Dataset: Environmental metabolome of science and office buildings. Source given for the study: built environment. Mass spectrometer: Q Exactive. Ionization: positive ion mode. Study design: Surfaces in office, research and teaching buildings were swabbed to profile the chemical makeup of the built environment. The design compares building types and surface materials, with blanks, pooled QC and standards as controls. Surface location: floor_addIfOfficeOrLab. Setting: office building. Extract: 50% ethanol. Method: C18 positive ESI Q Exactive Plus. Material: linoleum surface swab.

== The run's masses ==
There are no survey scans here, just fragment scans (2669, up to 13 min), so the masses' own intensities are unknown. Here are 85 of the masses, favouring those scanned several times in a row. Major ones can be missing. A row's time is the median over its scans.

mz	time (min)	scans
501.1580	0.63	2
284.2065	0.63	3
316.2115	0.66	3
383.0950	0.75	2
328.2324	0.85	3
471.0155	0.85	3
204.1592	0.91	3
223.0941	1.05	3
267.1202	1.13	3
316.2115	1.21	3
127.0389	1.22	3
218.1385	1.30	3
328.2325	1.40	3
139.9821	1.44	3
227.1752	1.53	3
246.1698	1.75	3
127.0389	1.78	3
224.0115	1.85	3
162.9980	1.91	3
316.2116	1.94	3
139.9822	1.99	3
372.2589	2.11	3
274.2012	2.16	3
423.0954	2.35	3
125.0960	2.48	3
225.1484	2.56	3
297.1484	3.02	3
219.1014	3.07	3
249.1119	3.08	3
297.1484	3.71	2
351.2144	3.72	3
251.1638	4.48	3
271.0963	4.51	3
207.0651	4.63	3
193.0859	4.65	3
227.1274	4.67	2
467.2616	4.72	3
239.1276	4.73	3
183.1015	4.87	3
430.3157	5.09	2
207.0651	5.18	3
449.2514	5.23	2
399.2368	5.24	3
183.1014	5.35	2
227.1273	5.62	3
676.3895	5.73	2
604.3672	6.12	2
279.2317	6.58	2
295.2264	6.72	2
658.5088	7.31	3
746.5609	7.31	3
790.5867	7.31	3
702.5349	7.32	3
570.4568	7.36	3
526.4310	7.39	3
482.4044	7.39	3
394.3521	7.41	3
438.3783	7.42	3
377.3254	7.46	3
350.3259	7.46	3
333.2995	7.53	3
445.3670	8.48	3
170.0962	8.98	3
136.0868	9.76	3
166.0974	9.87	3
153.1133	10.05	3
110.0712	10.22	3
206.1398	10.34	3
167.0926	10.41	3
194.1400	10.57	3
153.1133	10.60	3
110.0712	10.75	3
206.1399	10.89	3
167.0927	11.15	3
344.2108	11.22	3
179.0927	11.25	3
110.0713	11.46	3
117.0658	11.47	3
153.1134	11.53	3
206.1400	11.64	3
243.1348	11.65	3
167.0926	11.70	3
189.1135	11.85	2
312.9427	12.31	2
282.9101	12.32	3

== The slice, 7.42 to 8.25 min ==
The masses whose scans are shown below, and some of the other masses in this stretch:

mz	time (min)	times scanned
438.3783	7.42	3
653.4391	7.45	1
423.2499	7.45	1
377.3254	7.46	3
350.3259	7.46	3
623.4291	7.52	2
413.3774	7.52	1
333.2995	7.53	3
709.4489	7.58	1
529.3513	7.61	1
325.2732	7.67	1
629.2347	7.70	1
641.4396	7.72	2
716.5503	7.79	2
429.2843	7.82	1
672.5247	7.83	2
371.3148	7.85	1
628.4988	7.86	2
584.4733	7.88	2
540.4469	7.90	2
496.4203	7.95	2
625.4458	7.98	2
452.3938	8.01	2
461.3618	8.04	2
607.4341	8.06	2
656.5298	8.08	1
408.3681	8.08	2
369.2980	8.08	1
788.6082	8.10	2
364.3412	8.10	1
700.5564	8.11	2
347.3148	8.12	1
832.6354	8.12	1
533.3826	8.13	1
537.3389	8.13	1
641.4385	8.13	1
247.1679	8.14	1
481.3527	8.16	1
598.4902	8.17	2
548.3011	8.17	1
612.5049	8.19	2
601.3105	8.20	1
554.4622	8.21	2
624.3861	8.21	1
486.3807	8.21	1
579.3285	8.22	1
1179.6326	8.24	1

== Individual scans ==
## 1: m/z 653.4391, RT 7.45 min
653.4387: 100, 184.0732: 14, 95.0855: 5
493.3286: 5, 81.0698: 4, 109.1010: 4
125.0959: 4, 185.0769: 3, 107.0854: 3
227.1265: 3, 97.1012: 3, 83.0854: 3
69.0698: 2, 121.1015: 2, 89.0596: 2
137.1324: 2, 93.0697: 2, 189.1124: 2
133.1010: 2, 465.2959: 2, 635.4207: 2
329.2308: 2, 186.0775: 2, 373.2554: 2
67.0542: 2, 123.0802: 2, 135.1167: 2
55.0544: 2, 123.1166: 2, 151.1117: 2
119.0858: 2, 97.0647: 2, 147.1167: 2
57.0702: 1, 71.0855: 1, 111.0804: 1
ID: Fragments with one fitting formula: 151.1117 C10H15O+, 147.1167 C11H15+, 137.1324 C10H17+, 135.1167 C10H15+, 133.1010 C10H13+, 123.1166 C9H15+, 123.0802 C8H11O+, 121.1015 C9H13+, 119.0858 C9H11+, 111.0804 C7H11O+, 109.1010 C8H13+, 107.0854 C8H11+, 97.1012 C7H13+, 97.0647 C6H9O+, 95.0855 C7H11+, 93.0697 C7H9+, 89.0596 C4H9O2+, 83.0854 C6H11+, 81.0698 C6H9+, 71.0855 C5H11+, 69.0698 C5H9+, 67.0542 C5H7+, 57.0702 C4H9+, 55.0544 C4H7+. Often a marker: 89.0596 (polyethylene glycol unit); isomers are possible. No confident formula. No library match.

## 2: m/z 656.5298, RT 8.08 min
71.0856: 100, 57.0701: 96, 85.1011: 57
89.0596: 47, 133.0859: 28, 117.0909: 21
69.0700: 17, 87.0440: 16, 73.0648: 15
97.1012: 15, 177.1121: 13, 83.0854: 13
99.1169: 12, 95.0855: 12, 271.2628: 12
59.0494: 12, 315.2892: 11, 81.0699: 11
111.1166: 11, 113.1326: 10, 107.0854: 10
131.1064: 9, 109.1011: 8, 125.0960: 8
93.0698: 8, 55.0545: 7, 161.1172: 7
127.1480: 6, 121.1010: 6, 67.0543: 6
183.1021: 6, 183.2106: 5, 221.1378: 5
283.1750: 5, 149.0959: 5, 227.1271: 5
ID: [M+NH4]+ of C34H70O10; a weak lead is CCCCCCCCCCCCCCCCOCCOCCOCCOCCOCCOCCOCCOCCOCCO or something close to it. (p = 0.67). Class: Organooxygen compounds.
Annotated peaks:
- 55.0545 C4H7+
- 57.0701 C4H9+
- 59.0494 C3H7O+
- 67.0543 C5H7+
- 69.0700 C5H9+
- 71.0856 C5H11+
- 73.0648 C4H9O+
- 81.0699 C6H9+
- 83.0854 C6H11+
- 85.1011 C6H13+
- 87.0440 C4H7O2+
- 93.0698 C7H9+
- 95.0855 C7H11+
- 97.1012 C7H13+
- 99.1169 C7H15+
- 107.0854 C8H11+
- 109.1011 C8H13+
- 111.1166 C8H15+
- 113.1326 C8H17+
- 117.0909 C6H13O2+
- 121.1010 C9H13+
- 127.1480 C9H19+
- 131.1064 C7H15O2+
- 149.0959 C10H13O+
- 161.1172 C8H17O3+
- 183.1021 C10H15O3+
- 183.2106 C13H27+
- 227.1271 C12H19O4+
- 271.2628 C17H35O2+
- 283.1750 C12H27O7+
- 315.2892 C19H39O3+

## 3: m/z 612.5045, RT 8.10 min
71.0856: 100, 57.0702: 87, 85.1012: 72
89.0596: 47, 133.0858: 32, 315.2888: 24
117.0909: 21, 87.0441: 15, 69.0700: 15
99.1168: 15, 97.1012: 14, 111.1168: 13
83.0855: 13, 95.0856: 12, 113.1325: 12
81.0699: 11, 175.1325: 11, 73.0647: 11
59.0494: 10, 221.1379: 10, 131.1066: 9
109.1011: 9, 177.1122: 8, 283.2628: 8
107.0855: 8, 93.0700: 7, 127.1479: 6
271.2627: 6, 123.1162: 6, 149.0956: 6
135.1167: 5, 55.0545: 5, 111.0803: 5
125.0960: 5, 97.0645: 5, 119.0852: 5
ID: Ion C32H70NO9+, likely [M+NH4]+ of C32H66O9; structure open. (p = 0.81).
Possible structures for C32H66O9 [M+NH4]+ (probability):
- CCCCCCCCCCCCCCCCOCCOCCOCCOCCOCCOCCOCCOCCO: 48%
- CCCCCCCCCCCCCCCCC(O)COCCOCCOCCOCCOCCOCCOCCO: 4%
- something else: 48%
Annotated peaks:
- 55.0545 C4H7+
- 57.0702 C4H9+
- 59.0494 C3H7O+
- 69.0700 C5H9+
- 71.0856 C5H11+
- 73.0647 C4H9O+
- 81.0699 C6H9+
- 83.0855 C6H11+
- 85.1012 C6H13+
- 87.0441 C4H7O2+
- 93.0700 C7H9+
- 95.0856 C7H11+
- 97.0645 C6H9O+
- 97.1012 C7H13+
- 99.1168 C7H15+
- 107.0855 C8H11+
- 109.1011 C8H13+
- 111.0803 C7H11O+
- 111.1168 C8H15+
- 113.1325 C8H17+
- 117.0909 C6H13O2+
- 119.0852 C9H11+
- 123.1162 C9H15+
- 127.1479 C9H19+
- 131.1066 C7H15O2+
- 135.1167 C10H15+
- 149.0956 C10H13O+
- 175.1325 C9H19O3+
- 271.2627 C17H35O2+
- 283.2628 C18H35O2+
- 315.2888 C19H39O3+

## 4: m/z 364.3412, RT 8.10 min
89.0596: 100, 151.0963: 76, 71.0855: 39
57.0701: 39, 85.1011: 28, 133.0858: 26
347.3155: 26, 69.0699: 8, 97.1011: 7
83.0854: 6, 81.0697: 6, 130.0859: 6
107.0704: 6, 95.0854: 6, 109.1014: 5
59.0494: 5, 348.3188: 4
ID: [M+NH4]+ of C20H42O4; a weak lead is 2-[2-(2-tetradecoxyethoxy)ethoxy]ethanol, CCCCCCCCCCCCCCOCCOCCOCCO or something close to it. (p = 0.63). Class: Organooxygen compounds.
Annotated peaks:
- 57.0701 C4H9+
- 59.0494 C3H7O+
- 69.0699 C5H9+
- 71.0855 C5H11+
- 81.0697 C6H9+
- 83.0854 C6H11+
- 85.1011 C6H13+
- 95.0854 C7H11+
- 97.1011 C7H13+
- 107.0704 C4H11O3+
- 109.1014 C8H13+
- 151.0963 C6H15O4+
- 347.3155 C20H43O4+ (NH3 lost)

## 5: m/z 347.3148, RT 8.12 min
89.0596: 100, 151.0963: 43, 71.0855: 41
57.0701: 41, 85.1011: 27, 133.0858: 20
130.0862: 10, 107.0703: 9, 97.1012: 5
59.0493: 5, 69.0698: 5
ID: Comes out with scan 4, and the two masses fit one molecule, C20H42O4, as [M+NH4]+ there and [M+H]+ here. [M+H]+ of C20H42O4; probably 2-[2-(2-tetradecoxyethoxy)ethoxy]ethanol, CCCCCCCCCCCCCCOCCOCCOCCO or a near isomer. (p = 0.70).
Annotated peaks:
- 57.0701 C4H9+
- 59.0493 C3H7O+
- 69.0698 C5H9+
- 71.0855 C5H11+
- 85.1011 C6H13+
- 97.1012 C7H13+
- 107.0703 C4H11O3+
- 151.0963 C6H15O4+

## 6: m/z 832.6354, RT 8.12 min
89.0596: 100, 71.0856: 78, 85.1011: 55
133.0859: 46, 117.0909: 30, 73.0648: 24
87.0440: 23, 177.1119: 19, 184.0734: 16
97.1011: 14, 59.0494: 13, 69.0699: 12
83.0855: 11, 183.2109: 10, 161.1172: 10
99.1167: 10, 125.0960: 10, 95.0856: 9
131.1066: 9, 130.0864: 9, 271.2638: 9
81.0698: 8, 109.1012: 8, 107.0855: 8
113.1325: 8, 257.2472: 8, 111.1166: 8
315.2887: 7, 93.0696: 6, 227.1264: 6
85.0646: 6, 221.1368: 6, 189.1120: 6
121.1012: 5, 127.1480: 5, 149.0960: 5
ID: [M+NH4]+ of C42H86O14; a weak lead is CCCCCCCCCCCCCCCCOCCOCCOCCOCCOCCOCCOCCOCCOCCOCCOCCOCCOCCO or something close to it. (p = 0.53). Class: Organooxygen compounds.
Annotated peaks:
- 59.0494 C3H7O+
- 69.0699 C5H9+
- 71.0856 C5H11+
- 73.0648 C4H9O+
- 81.0698 C6H9+
- 83.0855 C6H11+
- 85.0646 C5H9O+
- 85.1011 C6H13+
- 87.0440 C4H7O2+
- 89.0596 C4H9O2+
- 93.0696 C7H9+
- 95.0856 C7H11+
- 97.1011 C7H13+
- 99.1167 C7H15+
- 107.0855 C8H11+
- 109.1012 C8H13+
- 111.1166 C8H15+
- 113.1325 C8H17+
- 117.0909 C6H13O2+
- 121.1012 C9H13+
- 127.1480 C9H19+
- 131.1066 C7H15O2+
- 133.0859 C6H13O3+
- 149.0960 C10H13O+
- 161.1172 C8H17O3+
- 177.1119 C8H17O4+
- 183.2109 C13H27+
- 189.1120 C9H17O4+
- 257.2472 C16H33O2+
- 271.2638 C17H35O2+
- 315.2887 C19H39O3+

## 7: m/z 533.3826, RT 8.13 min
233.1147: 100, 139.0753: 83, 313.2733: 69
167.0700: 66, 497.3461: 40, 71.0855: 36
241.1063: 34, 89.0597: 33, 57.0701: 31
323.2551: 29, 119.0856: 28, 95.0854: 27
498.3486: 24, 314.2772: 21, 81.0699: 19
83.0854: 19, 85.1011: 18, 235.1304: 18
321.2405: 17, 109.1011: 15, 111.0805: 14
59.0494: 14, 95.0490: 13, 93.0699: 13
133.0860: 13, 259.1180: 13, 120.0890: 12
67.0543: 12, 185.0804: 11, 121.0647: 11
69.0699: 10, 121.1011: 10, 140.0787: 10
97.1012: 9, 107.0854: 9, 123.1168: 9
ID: Fragments with one fitting formula: 133.0860 C6H13O3+, 123.1168 C9H15+, 121.1011 C9H13+, 121.0647 C8H9O+, 119.0856 C9H11+, 111.0805 C7H11O+, 109.1011 C8H13+, 107.0854 C8H11+, 97.1012 C7H13+, 95.0854 C7H11+, 95.0490 C6H7O+, 93.0699 C7H9+, 89.0597 C4H9O2+, 85.1011 C6H13+, 83.0854 C6H11+, 81.0699 C6H9+, 71.0855 C5H11+, 69.0699 C5H9+, 67.0543 C5H7+, 59.0494 C3H7O+, 57.0701 C4H9+. Often a marker: 89.0597 (polyethylene glycol unit); isomers are possible. No confident formula. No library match.

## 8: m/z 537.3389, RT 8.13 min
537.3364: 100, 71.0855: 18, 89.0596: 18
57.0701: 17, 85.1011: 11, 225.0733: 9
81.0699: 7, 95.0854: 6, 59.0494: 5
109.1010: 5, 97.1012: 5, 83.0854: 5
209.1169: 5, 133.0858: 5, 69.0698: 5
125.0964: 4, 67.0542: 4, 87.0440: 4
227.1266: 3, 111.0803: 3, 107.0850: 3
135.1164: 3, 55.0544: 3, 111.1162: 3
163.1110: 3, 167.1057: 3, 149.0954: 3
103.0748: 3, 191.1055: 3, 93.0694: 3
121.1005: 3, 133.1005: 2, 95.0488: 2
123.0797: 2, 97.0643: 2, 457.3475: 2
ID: Ion C28H50NaO8+, likely [M+Na]+ of C28H50O8; structure open. Another ion of the same compound would help confirm this. (p = 0.77).
Annotated peaks:
- 55.0544 C4H7+
- 57.0701 C4H9+
- 59.0494 C3H7O+
- 67.0542 C5H7+
- 69.0698 C5H9+
- 71.0855 C5H11+
- 81.0699 C6H9+
- 83.0854 C6H11+
- 85.1011 C6H13+
- 87.0440 C4H7O2+
- 93.0694 C7H9+
- 95.0488 C6H7O+
- 95.0854 C7H11+
- 97.0643 C6H9O+
- 97.1012 C7H13+
- 103.0748 C5H11O2+
- 107.0850 C8H11+
- 109.1010 C8H13+
- 111.0803 C7H11O+
- 111.1162 C8H15+
- 121.1005 C9H13+
- 123.0797 C8H11O+
- 133.1005 C10H13+
- 135.1164 C10H15+
- 149.0954 C10H13O+
- 163.1110 C11H15O+
- 167.1057 C10H15O2+
- 191.1055 C12H15O2+
- 209.1169 C12H17O3+
- 225.0733 C9H14NaO5+
- 227.1266 C12H19O4+
- 537.3364 C28H50NaO8+ precursor

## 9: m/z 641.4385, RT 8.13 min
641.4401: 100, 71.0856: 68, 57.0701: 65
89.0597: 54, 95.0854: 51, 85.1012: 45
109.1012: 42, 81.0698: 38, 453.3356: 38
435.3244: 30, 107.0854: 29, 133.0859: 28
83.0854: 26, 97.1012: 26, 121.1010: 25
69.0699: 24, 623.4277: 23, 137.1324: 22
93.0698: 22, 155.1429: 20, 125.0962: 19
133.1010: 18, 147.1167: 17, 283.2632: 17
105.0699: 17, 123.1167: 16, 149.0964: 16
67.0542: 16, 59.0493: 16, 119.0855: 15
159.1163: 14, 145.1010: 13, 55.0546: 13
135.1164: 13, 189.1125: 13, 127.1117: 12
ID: Tentative composition C39H61O7+. (p = 0.87).
Annotated peaks:
- 55.0546 C4H7+
- 57.0701 C4H9+
- 59.0493 C3H7O+
- 67.0542 C5H7+
- 69.0699 C5H9+
- 71.0856 C5H11+
- 81.0698 C6H9+
- 83.0854 C6H11+
- 85.1012 C6H13+
- 93.0698 C7H9+
- 95.0854 C7H11+
- 97.1012 C7H13+
- 105.0699 C8H9+
- 107.0854 C8H11+
- 109.1012 C8H13+
- 119.0855 C9H11+
- 121.1010 C9H13+
- 123.1167 C9H15+
- 127.1117 C8H15O+
- 133.1010 C10H13+
- 135.1164 C10H15+
- 137.1324 C10H17+
- 145.1010 C11H13+
- 147.1167 C11H15+
- 149.0964 C10H13O+
- 155.1429 C10H19O+
- 159.1163 C12H15+
- 189.1125 C9H17O4+
- 283.2632 C18H35O2+
- 435.3244 C30H43O2+
- 453.3356 C30H45O3+
- 641.4401 C39H61O7+ precursor

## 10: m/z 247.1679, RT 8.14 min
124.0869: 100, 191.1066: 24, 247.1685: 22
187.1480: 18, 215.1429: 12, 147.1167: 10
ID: Possibly a dimer of the ion at 124.0869. Fragments with one fitting formula: 147.1167 C11H15+, 124.0869 C6H10N3+. No confident formula. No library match.

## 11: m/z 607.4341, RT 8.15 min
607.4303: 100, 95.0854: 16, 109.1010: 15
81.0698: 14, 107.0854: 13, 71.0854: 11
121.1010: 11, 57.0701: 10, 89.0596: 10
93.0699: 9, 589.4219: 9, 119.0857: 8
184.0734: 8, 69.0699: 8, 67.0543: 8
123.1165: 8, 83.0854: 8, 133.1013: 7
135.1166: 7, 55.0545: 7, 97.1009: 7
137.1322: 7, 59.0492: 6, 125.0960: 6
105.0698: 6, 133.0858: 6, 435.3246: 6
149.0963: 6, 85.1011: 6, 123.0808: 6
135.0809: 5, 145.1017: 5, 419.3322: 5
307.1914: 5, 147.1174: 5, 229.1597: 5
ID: Fragments with one fitting formula: 149.0963 C10H13O+, 137.1322 C10H17+, 135.1166 C10H15+, 135.0809 C9H11O+, 133.1013 C10H13+, 133.0858 C6H13O3+, 123.1165 C9H15+, 123.0808 C8H11O+, 121.1010 C9H13+, 119.0857 C9H11+, 109.1010 C8H13+, 107.0854 C8H11+, 105.0698 C8H9+, 97.1009 C7H13+, 95.0854 C7H11+, 93.0699 C7H9+, 89.0596 C4H9O2+, 85.1011 C6H13+, 83.0854 C6H11+, 81.0698 C6H9+, 71.0854 C5H11+, 69.0699 C5H9+, 67.0543 C5H7+, 59.0492 C3H7O+, 57.0701 C4H9+, 55.0545 C4H7+. Often a marker: 133.0858 (polyethylene glycol unit), 89.0596 (polyethylene glycol unit); isomers are possible. No confident formula. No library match.

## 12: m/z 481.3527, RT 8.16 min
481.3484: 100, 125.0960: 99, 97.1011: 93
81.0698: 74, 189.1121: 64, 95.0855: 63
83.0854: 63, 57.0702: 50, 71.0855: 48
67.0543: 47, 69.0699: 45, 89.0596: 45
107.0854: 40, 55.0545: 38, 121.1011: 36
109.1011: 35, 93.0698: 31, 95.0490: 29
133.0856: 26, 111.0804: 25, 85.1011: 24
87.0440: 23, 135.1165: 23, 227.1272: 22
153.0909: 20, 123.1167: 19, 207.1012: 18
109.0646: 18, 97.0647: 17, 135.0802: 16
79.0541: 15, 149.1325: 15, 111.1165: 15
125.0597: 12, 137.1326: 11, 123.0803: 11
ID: Formula candidates: C28H49O6+ 0.85. The first would be C28H48O6 as [M+H]+. If C28H49O6+: assigned product ions: 227.1272 C12H19O4+, 207.1012 C12H15O3+, 189.1121 C9H17O4+, 153.0909 C9H13O2+, 149.1325 C11H17+, 137.1326 C10H17+, 135.1165 C10H15+, 135.0802 C9H11O+, 125.0597 C7H9O2+, 123.1167 C9H15+, 123.0803 C8H11O+, 121.1011 C9H13+, 111.1165 C8H15+, 111.0804 C7H11O+, 109.1011 C8H13+, 109.0646 C7H9O+, 107.0854 C8H11+, 97.1011 C7H13+, 97.0647 C6H9O+, 95.0855 C7H11+, 95.0490 C6H7O+, 93.0698 C7H9+, 87.0440 C4H7O2+, 85.1011 C6H13+, 83.0854 C6H11+, 81.0698 C6H9+, 79.0541 C6H7+, 71.0855 C5H11+, 69.0699 C5H9+, 67.0543 C5H7+, 57.0702 C4H9+, 55.0545 C4H7+. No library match. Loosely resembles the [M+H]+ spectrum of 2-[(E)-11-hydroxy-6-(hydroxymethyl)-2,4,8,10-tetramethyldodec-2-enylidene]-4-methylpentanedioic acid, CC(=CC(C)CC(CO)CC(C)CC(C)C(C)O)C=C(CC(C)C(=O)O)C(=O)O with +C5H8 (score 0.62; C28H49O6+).

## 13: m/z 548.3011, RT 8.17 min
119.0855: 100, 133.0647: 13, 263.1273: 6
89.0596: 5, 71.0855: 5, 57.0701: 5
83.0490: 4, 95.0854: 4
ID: Formula candidates: C33H42NO6+ 0.60. If C33H42NO6+: fragments: 263.1273 C15H19O4+, 133.0647 C9H9O+, 119.0855 C9H11+, 95.0854 C7H11+, 83.0490 C5H7O+, 71.0855 C5H11+, 57.0701 C4H9+. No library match.

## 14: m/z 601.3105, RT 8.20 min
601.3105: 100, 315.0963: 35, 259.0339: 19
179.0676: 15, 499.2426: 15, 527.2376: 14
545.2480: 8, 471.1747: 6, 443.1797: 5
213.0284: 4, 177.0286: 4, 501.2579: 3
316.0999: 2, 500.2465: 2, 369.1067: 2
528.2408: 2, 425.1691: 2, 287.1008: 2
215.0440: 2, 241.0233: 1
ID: Ion C28H51NaO10P+, likely [M+Na]+ of C28H51O10P; structure open. (p = 0.84).
Annotated peaks:
- 177.0286 C4H11NaO4P+
- 179.0676 C8H12NaO3+
- 213.0284 C7H11NaO4P+
- 215.0440 C7H13NaO4P+
- 241.0233 C8H11NaO5P+
- 259.0339 C8H13NaO6P+
- 287.1008 C11H21NaO5P+
- 315.0963 C12H21NaO6P+
- 369.1067 C15H23NaO7P+
- 425.1691 C19H31NaO7P+
- 443.1797 C19H33NaO8P+
- 471.1747 C20H33NaO9P+
- 499.2426 C23H41NaO8P+
- 501.2579 C23H43NaO8P+
- 527.2376 C24H41NaO9P+ (C4H10O lost)
- 545.2480 C24H43NaO10P+ (C4H8 lost)
- 601.3105 C28H51NaO10P+ precursor

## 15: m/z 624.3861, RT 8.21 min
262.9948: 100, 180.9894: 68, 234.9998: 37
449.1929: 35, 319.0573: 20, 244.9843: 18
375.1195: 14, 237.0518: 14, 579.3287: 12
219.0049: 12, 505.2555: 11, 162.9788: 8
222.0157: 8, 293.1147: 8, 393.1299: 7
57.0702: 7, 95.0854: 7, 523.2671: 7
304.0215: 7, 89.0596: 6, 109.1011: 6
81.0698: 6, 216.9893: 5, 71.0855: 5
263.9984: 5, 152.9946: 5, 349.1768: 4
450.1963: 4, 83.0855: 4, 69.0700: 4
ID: Tentative composition C30H59NO10P+. (p = 0.67).
Annotated peaks:
- 57.0702 C4H9+
- 69.0700 C5H9+
- 71.0855 C5H11+
- 81.0698 C6H9+
- 83.0855 C6H11+
- 89.0596 C4H9O2+
- 95.0854 C7H11+
- 109.1011 C8H13+
- 152.9946 C3H6O5P+
- 162.9788 C4H4O5P+
- 180.9894 C4H6O6P+
- 216.9893 C7H6O6P+
- 219.0049 C7H8O6P+
- 222.0157 C6H9NO6P+
- 234.9998 C7H8O7P+
- 237.0518 C8H14O6P+
- 244.9843 C8H6O7P+
- 262.9948 C8H8O8P+
- 293.1147 C12H22O6P+
- 319.0573 C12H16O8P+
- 349.1768 C16H30O6P+
- 523.2671 C24H44O10P+
- 579.3287 C28H52O10P+ (C2H7N lost)

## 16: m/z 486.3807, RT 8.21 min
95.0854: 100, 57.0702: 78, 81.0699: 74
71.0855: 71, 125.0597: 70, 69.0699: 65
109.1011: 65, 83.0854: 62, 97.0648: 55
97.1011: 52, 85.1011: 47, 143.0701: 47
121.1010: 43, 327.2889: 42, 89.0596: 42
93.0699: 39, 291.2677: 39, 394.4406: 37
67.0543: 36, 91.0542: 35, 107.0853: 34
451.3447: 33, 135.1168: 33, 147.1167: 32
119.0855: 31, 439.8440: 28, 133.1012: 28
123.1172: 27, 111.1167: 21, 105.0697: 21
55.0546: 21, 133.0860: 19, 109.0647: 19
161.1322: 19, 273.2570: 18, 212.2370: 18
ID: Ion C27H52NO6+, likely [M+NH4]+ of C27H48O6; structure open. A better scan would help confirm this. (p = 0.74).
Annotated peaks:
- 55.0546 C4H7+
- 57.0702 C4H9+
- 67.0543 C5H7+
- 69.0699 C5H9+
- 71.0855 C5H11+
- 81.0699 C6H9+
- 83.0854 C6H11+
- 85.1011 C6H13+
- 91.0542 C7H7+
- 93.0699 C7H9+
- 95.0854 C7H11+
- 97.0648 C6H9O+
- 97.1011 C7H13+
- 105.0697 C8H9+
- 107.0853 C8H11+
- 109.0647 C7H9O+
- 109.1011 C8H13+
- 111.1167 C8H15+
- 119.0855 C9H11+
- 121.1010 C9H13+
- 123.1172 C9H15+
- 125.0597 C7H9O2+
- 133.1012 C10H13+
- 135.1168 C10H15+
- 143.0701 C7H11O3+
- 147.1167 C11H15+
- 161.1322 C12H17+
- 212.2370 C14H30N+
- 291.2677 C20H35O+
- 327.2889 C20H39O3+

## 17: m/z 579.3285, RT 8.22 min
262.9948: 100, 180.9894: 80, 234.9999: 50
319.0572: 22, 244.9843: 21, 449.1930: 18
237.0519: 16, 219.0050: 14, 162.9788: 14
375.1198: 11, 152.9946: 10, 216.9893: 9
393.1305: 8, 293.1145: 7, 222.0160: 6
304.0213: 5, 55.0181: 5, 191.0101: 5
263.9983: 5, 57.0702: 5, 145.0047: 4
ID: Appears at about the same time as scan 14, and the two masses fit one molecule, C28H51O10P, as [M+Na]+ there and [M+H]+ here. So this ion is probably C28H52O10P+.
Annotated peaks:
- 55.0181 C3H3O+
- 57.0702 C4H9+
- 145.0047 C5H6O3P+
- 152.9946 C3H6O5P+
- 162.9788 C4H4O5P+
- 180.9894 C4H6O6P+
- 191.0101 C6H8O5P+
- 216.9893 C7H6O6P+
- 219.0050 C7H8O6P+
- 234.9999 C7H8O7P+
- 237.0519 C8H14O6P+
- 244.9843 C8H6O7P+
- 262.9948 C8H8O8P+
- 293.1145 C12H22O6P+
- 393.1305 C16H26O9P+
- 449.1930 C20H34O9P+

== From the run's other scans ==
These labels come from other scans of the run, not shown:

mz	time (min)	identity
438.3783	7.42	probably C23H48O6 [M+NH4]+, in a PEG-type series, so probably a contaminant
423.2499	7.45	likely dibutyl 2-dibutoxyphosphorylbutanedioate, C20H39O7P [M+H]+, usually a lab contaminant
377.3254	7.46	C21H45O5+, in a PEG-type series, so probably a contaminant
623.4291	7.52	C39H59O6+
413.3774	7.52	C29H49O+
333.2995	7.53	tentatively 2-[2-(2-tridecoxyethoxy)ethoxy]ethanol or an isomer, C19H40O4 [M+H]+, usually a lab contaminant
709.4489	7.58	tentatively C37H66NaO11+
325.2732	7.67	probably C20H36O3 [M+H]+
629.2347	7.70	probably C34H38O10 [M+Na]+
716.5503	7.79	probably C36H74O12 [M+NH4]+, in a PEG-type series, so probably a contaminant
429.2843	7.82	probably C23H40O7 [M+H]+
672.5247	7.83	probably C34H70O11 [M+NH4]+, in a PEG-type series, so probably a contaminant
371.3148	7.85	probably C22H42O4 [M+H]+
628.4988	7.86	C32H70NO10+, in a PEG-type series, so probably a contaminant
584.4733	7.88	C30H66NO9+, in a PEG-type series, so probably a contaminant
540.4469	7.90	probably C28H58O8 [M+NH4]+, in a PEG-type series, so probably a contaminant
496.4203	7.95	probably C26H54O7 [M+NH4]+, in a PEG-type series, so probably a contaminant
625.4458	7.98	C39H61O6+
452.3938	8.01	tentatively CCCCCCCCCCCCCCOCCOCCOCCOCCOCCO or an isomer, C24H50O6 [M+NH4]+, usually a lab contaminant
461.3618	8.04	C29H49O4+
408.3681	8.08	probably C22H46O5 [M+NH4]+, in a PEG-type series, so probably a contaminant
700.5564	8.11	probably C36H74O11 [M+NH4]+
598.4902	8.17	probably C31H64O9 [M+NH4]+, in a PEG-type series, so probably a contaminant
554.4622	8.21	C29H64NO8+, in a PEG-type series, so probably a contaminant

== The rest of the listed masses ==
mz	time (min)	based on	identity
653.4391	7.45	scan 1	no label
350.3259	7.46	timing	probably [M+NH4]+ of the molecule that gives 333.2995 (tentatively 2-[2-(2-tridecoxyethoxy)ethoxy]ethanol or an isomer), usually a lab contaminant
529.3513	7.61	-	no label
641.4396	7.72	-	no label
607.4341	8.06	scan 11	no label
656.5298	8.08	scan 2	tentatively CCCCCCCCCCCCCCCCOCCOCCOCCOCCOCCOCCOCCOCCOCCO or an isomer, C34H70O10 [M+NH4]+, usually a lab contaminant
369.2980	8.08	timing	probably [M+Na]+ of the molecule that gives 347.3148 (likely 2-[2-(2-tetradecoxyethoxy)ethoxy]ethanol or an isomer), usually a lab contaminant
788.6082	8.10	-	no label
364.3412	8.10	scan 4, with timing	probably [M+NH4]+ of the molecule that gives 347.3148 (likely 2-[2-(2-tetradecoxyethoxy)ethoxy]ethanol or an isomer), usually a lab contaminant
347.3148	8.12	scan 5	likely 2-[2-(2-tetradecoxyethoxy)ethoxy]ethanol or an isomer, C20H42O4 [M+H]+, usually a lab contaminant
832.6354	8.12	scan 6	tentatively CCCCCCCCCCCCCCCCOCCOCCOCCOCCOCCOCCOCCOCCOCCOCCOCCOCCOCCO or an isomer, C42H86O14 [M+NH4]+, usually a lab contaminant
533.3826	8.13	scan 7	no label
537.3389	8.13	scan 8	probably C28H50O8 [M+Na]+
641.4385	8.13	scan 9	tentatively C39H61O7+
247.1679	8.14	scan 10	no label
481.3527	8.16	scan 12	no label
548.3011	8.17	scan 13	no label
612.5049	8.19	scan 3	probably C32H66O9 [M+NH4]+
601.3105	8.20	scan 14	probably C28H51O10P [M+Na]+
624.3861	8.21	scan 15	tentatively C30H59NO10P+
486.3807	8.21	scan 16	probably C27H48O6 [M+NH4]+
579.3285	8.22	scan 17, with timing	probably [M+H]+ of the molecule that gives 601.3105 (C28H51O10P)
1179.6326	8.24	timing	probably [2M+Na]+ of the molecule that gives 601.3105 (C28H51O10P)

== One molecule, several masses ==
- At 7.53 min, 2 masses probably come from one molecule, tentatively 2-[2-(2-tridecoxyethoxy)ethoxy]ethanol or an isomer (C19H40O4), usually a lab contaminant: 333.2995 [M+H]+ and 350.3259 [M+NH4]+.
- At 8.12 min, 3 masses probably come from one molecule, likely 2-[2-(2-tetradecoxyethoxy)ethoxy]ethanol or an isomer (C20H42O4), usually a lab contaminant: 347.3148 [M+H]+, 369.2980 [M+Na]+ and 364.3412 [M+NH4]+.
- At 8.20 min, 3 masses probably come from one molecule, C28H51O10P: 601.3105 [M+Na]+, 579.3285 [M+H]+ and 1179.6326 [2M+Na]+.